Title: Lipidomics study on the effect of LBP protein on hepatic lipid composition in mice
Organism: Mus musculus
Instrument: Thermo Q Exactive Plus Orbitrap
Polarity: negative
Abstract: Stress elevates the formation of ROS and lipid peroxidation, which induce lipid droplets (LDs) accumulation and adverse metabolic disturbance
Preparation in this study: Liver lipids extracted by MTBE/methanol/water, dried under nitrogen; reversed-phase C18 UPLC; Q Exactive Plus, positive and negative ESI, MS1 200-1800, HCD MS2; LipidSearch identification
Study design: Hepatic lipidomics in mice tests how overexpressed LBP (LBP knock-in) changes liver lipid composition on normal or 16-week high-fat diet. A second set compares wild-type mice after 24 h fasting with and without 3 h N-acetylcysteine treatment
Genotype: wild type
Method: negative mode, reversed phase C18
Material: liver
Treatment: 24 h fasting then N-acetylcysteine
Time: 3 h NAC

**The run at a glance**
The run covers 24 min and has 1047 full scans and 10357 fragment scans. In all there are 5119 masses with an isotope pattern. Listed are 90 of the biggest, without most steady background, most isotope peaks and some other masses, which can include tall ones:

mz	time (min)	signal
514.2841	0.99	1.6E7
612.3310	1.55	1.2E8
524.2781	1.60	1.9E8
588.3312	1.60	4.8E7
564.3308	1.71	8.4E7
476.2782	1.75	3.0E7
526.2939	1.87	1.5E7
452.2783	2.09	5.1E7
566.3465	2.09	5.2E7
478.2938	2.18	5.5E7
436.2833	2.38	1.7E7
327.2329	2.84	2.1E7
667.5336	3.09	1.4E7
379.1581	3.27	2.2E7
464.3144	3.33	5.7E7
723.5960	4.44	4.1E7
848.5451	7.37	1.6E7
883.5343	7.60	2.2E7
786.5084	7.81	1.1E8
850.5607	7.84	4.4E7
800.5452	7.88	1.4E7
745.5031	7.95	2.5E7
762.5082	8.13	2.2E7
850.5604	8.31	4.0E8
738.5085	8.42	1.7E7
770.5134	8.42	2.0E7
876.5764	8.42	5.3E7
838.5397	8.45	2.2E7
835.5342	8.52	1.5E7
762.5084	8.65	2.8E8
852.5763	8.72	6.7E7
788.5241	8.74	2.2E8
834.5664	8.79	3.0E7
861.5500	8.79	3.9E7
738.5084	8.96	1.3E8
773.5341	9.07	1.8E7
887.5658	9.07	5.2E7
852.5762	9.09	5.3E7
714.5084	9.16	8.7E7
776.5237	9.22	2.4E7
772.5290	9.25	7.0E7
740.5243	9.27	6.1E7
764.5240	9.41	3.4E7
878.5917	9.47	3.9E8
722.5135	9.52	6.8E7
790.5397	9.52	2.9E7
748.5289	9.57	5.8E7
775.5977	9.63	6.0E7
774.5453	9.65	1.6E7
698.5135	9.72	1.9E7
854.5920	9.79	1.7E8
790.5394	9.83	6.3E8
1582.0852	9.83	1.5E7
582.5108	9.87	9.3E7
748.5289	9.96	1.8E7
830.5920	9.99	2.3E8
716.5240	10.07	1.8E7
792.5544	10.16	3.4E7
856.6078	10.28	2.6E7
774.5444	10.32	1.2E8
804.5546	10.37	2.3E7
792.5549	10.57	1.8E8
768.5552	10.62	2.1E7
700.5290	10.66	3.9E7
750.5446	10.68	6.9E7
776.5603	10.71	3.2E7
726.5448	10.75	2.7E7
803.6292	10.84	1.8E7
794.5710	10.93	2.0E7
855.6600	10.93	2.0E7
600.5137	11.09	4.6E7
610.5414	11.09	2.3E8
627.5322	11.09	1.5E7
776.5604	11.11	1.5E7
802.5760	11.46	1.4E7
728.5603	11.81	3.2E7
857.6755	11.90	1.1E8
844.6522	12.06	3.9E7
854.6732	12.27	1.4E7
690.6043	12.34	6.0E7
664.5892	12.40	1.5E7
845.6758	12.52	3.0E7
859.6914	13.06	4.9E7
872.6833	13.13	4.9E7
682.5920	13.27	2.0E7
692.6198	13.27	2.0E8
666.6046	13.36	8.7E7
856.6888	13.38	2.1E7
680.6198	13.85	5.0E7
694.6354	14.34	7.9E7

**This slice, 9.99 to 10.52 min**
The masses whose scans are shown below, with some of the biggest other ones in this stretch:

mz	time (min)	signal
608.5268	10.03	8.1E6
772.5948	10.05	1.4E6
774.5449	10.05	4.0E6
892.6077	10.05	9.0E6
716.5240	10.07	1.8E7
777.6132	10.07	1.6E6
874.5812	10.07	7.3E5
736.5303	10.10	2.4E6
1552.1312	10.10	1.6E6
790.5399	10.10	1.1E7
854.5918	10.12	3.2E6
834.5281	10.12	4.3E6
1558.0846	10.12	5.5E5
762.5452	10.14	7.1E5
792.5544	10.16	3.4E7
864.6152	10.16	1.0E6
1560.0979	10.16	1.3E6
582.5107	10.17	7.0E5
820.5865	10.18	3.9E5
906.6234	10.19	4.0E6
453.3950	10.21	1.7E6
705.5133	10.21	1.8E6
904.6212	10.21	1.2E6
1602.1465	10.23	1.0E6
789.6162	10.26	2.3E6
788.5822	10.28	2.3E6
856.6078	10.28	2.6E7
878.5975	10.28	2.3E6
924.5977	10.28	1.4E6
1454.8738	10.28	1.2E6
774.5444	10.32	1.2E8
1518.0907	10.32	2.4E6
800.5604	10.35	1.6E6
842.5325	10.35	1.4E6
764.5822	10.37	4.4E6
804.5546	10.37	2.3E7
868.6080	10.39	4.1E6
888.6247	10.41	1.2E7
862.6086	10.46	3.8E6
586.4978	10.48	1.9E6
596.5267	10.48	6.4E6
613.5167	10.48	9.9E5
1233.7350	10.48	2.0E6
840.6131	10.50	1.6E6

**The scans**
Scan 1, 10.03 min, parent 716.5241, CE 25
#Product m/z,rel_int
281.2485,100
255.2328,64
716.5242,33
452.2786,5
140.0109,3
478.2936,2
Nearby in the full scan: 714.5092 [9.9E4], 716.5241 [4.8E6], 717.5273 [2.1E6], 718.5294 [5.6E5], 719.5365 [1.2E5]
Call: phosphatidylethanolamine; PE 16:0_18:1; C39H76NO8P; [M-H]-.
Annotated peaks: m/z 255.2328 C16H31O2- | m/z 281.2485 C18H33O2- | m/z 452.2786 C21H43NO7P- | m/z 716.5242 C39H75NO8P- (precursor)

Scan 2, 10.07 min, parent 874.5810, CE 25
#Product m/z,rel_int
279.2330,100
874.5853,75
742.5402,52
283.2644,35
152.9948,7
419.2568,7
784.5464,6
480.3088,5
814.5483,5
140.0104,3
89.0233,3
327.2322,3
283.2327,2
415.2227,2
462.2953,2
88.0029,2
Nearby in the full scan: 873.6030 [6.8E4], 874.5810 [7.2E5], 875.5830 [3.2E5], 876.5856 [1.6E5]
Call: The ion is C46H85NO12P-. Estimated probability 0.94.
Annotated peaks: m/z 152.9948 C3H6O5P- | m/z 279.2330 C18H31O2- | m/z 283.2644 C18H35O2- | m/z 419.2568 C21H40O6P- | m/z 480.3088 C23H47NO7P- | m/z 742.5402 C41H77NO8P- (C5H8O4 lost) | m/z 874.5853 C46H85NO12P- (precursor)

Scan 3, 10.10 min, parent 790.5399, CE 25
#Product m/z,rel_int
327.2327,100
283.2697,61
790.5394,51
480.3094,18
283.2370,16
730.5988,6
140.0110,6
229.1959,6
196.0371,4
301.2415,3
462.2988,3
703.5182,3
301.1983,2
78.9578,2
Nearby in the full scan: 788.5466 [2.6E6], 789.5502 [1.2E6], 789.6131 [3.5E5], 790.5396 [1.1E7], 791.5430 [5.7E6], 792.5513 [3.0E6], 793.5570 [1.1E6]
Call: C45H77NO8P-; most likely C45H78NO8P as [M-H]-. No structure assigned. Estimated probability 1.00. Class: Glycerophospholipids.
Annotated peaks: m/z 140.0110 C2H7NO4P- | m/z 196.0371 C5H11NO5P- | m/z 229.1959 C17H25- | m/z 327.2327 C22H31O2- | m/z 480.3094 C23H47NO7P- | m/z 790.5394 C45H77NO8P- (precursor)

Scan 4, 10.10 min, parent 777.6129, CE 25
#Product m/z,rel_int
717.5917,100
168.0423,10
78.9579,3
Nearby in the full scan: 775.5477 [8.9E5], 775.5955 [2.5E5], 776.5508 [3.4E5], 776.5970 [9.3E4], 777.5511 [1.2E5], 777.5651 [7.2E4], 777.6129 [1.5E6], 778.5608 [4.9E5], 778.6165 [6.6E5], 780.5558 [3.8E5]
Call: Lipid SM 36:0;O2 (C41H85N2O6P, [M+HCOO]-); chains and positions are not fixed. Estimated probability 0.96.
Annotated peaks: m/z 168.0423 C4H11NO4P- | m/z 717.5917 C40H82N2O6P- (C2H4O2 lost)

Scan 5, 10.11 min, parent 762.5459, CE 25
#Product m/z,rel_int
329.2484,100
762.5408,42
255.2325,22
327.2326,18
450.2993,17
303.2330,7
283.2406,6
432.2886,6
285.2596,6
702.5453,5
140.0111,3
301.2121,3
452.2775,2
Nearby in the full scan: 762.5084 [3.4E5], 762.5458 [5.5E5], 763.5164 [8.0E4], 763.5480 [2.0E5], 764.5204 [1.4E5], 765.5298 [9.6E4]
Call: Ion formula probably C44H77NO7P-. Estimated probability 0.66.
Annotated peaks: m/z 255.2325 C16H31O2- | m/z 303.2330 C20H31O2- | m/z 327.2326 C22H31O2- | m/z 329.2484 C22H33O2- | m/z 432.2886 C22H43NO5P- | m/z 450.2993 C22H45NO6P- | m/z 762.5408 C44H77NO7P- (precursor)

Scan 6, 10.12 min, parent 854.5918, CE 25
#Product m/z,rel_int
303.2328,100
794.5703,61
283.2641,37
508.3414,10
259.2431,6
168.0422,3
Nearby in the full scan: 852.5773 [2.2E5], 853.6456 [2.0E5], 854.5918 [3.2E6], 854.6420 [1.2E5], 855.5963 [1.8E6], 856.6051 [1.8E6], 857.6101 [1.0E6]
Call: phosphatidylcholine; PC 18:0_20:4; C46H84NO8P; [M+HCOO]-.
Annotated peaks: m/z 259.2431 C19H31- | m/z 283.2641 C18H35O2- | m/z 303.2328 C20H31O2- | m/z 508.3414 C25H51NO7P- | m/z 794.5703 C45H81NO8P- (C2H4O2 lost)

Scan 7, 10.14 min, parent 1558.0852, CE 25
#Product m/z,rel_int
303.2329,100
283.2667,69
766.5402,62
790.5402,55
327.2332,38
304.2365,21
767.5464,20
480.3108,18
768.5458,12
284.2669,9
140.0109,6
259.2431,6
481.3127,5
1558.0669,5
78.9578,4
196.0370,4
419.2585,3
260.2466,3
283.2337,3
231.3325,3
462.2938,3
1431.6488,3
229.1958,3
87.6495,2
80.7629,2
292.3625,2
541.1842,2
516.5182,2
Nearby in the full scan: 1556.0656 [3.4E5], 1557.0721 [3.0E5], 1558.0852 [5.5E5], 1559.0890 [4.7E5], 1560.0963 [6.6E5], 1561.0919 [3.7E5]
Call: Ion formula probably C88H155N2O16P2-. This ion alone may not settle the call.

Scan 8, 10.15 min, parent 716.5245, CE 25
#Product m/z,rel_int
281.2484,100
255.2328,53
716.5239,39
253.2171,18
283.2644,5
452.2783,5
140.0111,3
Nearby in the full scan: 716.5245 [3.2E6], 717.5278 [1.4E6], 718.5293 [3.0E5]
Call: [M-H]- of PE 16:0_18:1, C39H76NO8P (rule-based lipid annotation).
Annotated peaks: m/z 253.2171 C16H29O2- | m/z 255.2328 C16H31O2- | m/z 281.2484 C18H33O2- | m/z 283.2644 C18H35O2- | m/z 452.2783 C21H43NO7P- | m/z 716.5239 C39H75NO8P- (precursor)

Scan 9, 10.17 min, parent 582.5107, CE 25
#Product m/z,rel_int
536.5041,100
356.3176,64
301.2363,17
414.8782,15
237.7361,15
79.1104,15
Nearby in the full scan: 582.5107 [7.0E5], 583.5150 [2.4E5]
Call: The ion is C35H68NO5-. Estimated probability 1.00. Class: Sphingolipids.
Annotated peaks: m/z 356.3176 C21H42NO3- | m/z 536.5041 C34H66NO3- (CH2O2 lost)

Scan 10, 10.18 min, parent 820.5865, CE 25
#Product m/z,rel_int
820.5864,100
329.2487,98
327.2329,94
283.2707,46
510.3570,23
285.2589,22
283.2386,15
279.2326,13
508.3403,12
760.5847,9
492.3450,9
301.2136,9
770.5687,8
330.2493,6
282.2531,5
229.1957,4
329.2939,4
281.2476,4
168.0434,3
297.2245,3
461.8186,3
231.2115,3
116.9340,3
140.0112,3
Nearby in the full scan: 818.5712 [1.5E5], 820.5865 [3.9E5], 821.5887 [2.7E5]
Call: C47H83NO8P-; most likely C47H84NO8P as [M-H]-. No structure assigned. Estimated probability 1.00. Class: Glycerophospholipids.
Annotated peaks: m/z 229.1957 C17H25- | m/z 279.2326 C18H31O2- | m/z 285.2589 C21H33- | m/z 327.2329 C22H31O2- | m/z 329.2487 C22H33O2- | m/z 492.3450 C25H51NO6P- | m/z 508.3403 C25H51NO7P- | m/z 770.5687 C43H81NO8P- (C4H2 lost) | m/z 820.5864 C47H83NO8P- (precursor)

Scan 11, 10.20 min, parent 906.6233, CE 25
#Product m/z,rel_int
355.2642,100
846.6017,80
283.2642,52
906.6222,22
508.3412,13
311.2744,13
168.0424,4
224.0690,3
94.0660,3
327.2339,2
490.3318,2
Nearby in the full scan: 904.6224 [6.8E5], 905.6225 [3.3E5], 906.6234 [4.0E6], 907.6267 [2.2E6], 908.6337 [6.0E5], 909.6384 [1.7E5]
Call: [M+HCOO]- of PC 18:0_24:6, C50H88NO8P (rule-based lipid annotation). Chain lengths come from the fragments; sn-positions and double-bond positions are open.
Annotated peaks: m/z 168.0424 C4H11NO4P- | m/z 283.2642 C18H35O2- | m/z 311.2744 C23H35- | m/z 355.2642 C24H35O2- | m/z 846.6017 C49H85NO8P- (C2H4O2 lost) | m/z 906.6222 C51H89NO10P- (precursor)

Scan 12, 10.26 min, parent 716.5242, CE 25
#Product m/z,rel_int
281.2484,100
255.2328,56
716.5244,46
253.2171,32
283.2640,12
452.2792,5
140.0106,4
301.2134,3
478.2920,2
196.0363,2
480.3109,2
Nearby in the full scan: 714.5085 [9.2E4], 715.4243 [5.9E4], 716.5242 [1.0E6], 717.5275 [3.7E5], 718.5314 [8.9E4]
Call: phosphatidylethanolamine; PE 16:0_18:1; C39H76NO8P; [M-H]-.
Annotated peaks: m/z 253.2171 C16H29O2- | m/z 255.2328 C16H31O2- | m/z 281.2484 C18H33O2- | m/z 283.2640 C18H35O2- | m/z 716.5244 C39H75NO8P- (precursor)

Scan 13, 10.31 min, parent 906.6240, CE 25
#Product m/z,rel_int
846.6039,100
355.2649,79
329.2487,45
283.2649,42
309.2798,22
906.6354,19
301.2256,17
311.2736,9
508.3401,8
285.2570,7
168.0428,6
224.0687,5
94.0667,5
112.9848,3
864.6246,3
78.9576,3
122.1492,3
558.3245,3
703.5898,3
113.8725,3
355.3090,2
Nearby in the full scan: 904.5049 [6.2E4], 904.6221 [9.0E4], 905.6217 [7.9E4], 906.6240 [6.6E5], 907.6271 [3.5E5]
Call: Fragments are those of a phosphatidylcholine. Mass fits PC 42:6, C50H88NO8P, as [M+HCOO]-.
Annotated peaks: m/z 94.0667 C6H8N- | m/z 168.0428 C4H11NO4P- | m/z 224.0687 C7H15NO5P- | m/z 283.2649 C18H35O2- | m/z 309.2798 C20H37O2- | m/z 311.2736 C23H35- | m/z 329.2487 C22H33O2- | m/z 355.2649 C24H35O2- | m/z 508.3401 C25H51NO7P-

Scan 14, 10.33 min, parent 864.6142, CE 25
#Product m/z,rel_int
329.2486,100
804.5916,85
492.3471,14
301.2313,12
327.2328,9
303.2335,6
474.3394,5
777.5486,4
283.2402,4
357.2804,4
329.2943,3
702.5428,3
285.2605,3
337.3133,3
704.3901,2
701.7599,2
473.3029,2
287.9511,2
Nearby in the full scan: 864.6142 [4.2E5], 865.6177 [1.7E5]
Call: C49H87NO9P-; most likely C48H86NO7P as [M+HCOO]-. No structure assigned. Estimated probability 0.95. Class: Glycerophospholipids.
Annotated peaks: m/z 303.2335 C20H31O2- | m/z 327.2328 C22H31O2- | m/z 329.2486 C22H33O2- | m/z 804.5916 C47H83NO7P- (C2H4O2 lost)

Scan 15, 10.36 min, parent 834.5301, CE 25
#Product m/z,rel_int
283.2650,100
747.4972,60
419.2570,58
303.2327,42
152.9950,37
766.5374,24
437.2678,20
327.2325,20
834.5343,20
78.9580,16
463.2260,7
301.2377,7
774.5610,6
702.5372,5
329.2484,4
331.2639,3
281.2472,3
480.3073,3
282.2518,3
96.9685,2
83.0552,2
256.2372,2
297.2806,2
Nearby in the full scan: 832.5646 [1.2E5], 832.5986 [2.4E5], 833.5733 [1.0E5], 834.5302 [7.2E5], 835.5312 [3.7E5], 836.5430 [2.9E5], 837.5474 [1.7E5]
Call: phosphatidylserine; PS 18:0_22:6; C46H78NO10P; [M-H]-.
Annotated peaks: m/z 152.9950 C3H6O5P- | m/z 301.2377 C17H33O4- | m/z 303.2327 C20H31O2- | m/z 327.2325 C22H31O2- | m/z 329.2484 C22H33O2- | m/z 419.2570 C21H40O6P- | m/z 437.2678 C21H42O7P- | m/z 463.2260 C25H36O6P- | m/z 747.4972 C43H72O8P- (C3H5NO2 lost) | m/z 834.5343 C46H77NO10P- (precursor)

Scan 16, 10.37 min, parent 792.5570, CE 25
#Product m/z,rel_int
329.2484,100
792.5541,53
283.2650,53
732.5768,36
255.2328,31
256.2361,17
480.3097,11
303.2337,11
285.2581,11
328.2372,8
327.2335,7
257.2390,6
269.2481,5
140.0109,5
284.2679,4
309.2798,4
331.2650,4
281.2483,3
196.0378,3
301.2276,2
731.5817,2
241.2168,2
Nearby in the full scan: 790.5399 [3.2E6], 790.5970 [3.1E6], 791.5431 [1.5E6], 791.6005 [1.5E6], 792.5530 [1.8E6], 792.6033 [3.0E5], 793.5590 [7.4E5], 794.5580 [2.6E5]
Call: phosphatidylethanolamine; PE 18:0_22:5; C45H80NO8P; [M-H]-.
Annotated peaks: m/z 140.0109 C2H7NO4P- | m/z 255.2328 C16H31O2- | m/z 269.2481 C17H33O2- | m/z 285.2581 C21H33- | m/z 309.2798 C20H37O2- | m/z 327.2335 C22H31O2- | m/z 329.2484 C22H33O2- | m/z 480.3097 C23H47NO7P- | m/z 792.5541 C45H79NO8P- (precursor)

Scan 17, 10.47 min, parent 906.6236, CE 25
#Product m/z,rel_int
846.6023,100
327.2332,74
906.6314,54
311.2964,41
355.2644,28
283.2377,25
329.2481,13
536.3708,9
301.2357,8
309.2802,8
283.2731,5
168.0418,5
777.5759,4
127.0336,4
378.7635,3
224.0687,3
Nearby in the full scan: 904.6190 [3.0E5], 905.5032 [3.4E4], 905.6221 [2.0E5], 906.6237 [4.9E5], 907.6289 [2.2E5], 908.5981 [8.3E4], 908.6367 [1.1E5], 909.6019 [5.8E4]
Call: Lipid: PC 20:0_22:6 (C50H88NO8P, [M+HCOO]-). Chain lengths come from the fragments; sn-positions and double-bond positions are open.
Annotated peaks: m/z 309.2802 C20H37O2- | m/z 327.2332 C22H31O2- | m/z 329.2481 C22H33O2- | m/z 355.2644 C24H35O2- | m/z 536.3708 C27H55NO7P- | m/z 846.6023 C49H85NO8P- (C2H4O2 lost) | m/z 906.6314 C51H89NO10P- (precursor)

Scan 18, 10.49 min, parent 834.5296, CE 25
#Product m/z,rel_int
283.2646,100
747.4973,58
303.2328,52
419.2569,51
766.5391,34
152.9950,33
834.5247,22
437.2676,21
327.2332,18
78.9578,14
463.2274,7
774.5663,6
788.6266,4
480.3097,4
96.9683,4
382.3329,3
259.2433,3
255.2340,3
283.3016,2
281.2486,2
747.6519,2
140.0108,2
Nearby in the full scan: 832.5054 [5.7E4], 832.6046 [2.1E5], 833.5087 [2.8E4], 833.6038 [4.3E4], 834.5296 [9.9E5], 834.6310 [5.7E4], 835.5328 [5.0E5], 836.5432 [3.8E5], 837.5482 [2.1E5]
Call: PS 18:0_22:6, C46H78NO10P, [M-H]-; phosphatidylserine by its class-specific fragments.
Annotated peaks: m/z 152.9950 C3H6O5P- | m/z 283.2646 C18H35O2- | m/z 303.2328 C20H31O2- | m/z 327.2332 C22H31O2- | m/z 419.2569 C21H40O6P- | m/z 437.2676 C21H42O7P- | m/z 747.4973 C43H72O8P- (C3H5NO2 lost) | m/z 834.5247 C46H77NO10P- (precursor)

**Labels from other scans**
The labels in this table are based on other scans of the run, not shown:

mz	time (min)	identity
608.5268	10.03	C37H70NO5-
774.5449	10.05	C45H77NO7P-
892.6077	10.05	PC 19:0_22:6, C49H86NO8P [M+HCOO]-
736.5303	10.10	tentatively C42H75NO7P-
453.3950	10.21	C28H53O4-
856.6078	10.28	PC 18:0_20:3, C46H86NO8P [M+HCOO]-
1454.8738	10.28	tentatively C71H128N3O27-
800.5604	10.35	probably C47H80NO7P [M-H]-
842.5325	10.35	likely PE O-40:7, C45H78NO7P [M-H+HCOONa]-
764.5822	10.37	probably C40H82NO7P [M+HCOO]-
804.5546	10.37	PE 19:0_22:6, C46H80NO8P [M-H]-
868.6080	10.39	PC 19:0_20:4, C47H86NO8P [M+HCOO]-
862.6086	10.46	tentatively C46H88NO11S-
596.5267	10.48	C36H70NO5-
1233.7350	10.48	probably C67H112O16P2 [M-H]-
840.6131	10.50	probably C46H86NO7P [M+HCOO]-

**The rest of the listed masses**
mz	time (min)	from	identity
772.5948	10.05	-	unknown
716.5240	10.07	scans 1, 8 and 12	PE 16:0_18:1, C39H76NO8P [M-H]-
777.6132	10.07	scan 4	SM 36:0;O2, C41H85N2O6P [M+HCOO]-
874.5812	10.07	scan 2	C46H85NO12P-
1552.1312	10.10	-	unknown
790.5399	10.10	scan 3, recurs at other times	probably C45H78NO8P [M-H]- (perhaps background, or a peak's tail)
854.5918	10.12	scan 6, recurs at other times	PC 18:0_20:4, C46H84NO8P [M+HCOO]- (perhaps background, or a peak's tail)
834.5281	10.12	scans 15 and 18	PS 18:0_22:6, C46H78NO10P [M-H]-
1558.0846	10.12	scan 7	tentatively C88H155N2O16P2-
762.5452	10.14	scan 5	tentatively C44H77NO7P-
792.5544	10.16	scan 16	PE 18:0_22:5, C45H80NO8P [M-H]-
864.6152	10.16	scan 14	probably C48H86NO7P [M+HCOO]-
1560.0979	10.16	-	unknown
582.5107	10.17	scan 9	C35H68NO5-
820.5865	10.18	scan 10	probably C47H84NO8P [M-H]-
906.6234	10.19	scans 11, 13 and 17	PC 18:0_24:6, C50H88NO8P [M+HCOO]-
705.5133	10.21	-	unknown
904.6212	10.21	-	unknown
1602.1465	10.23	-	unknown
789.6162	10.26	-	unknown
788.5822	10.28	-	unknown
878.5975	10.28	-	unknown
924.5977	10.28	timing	probably [M+HCOO+HCOONa]- of the molecule that gives 856.6078 (PC 18:0_20:3)
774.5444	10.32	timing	probably [M-H]- of the molecule that gives 842.5325 (likely PE O-40:7)
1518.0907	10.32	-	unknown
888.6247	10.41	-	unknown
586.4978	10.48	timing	probably [M+Cl]- of the molecule that gives 596.5267 (C35H69NO3)
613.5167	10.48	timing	probably [M+NO3]- of the molecule that gives 596.5267 (C35H69NO3)

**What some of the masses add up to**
- At 10.28 min, 2 masses probably come from one molecule, PC 18:0_20:3 (C46H86NO8P): 856.6078 [M+HCOO]- and 924.5977 [M+HCOO+HCOONa]-.
- At 10.35 min, 2 masses probably come from one molecule, likely PE O-40:7 (C45H78NO7P): 842.5325 [M-H+HCOONa]- and 774.5444 [M-H]-.
- At 10.48 min, 3 masses probably come from one molecule, C35H69NO3: 596.5267 [M+HCOO]-, 586.4978 [M+Cl]- and 613.5167 [M+NO3]-.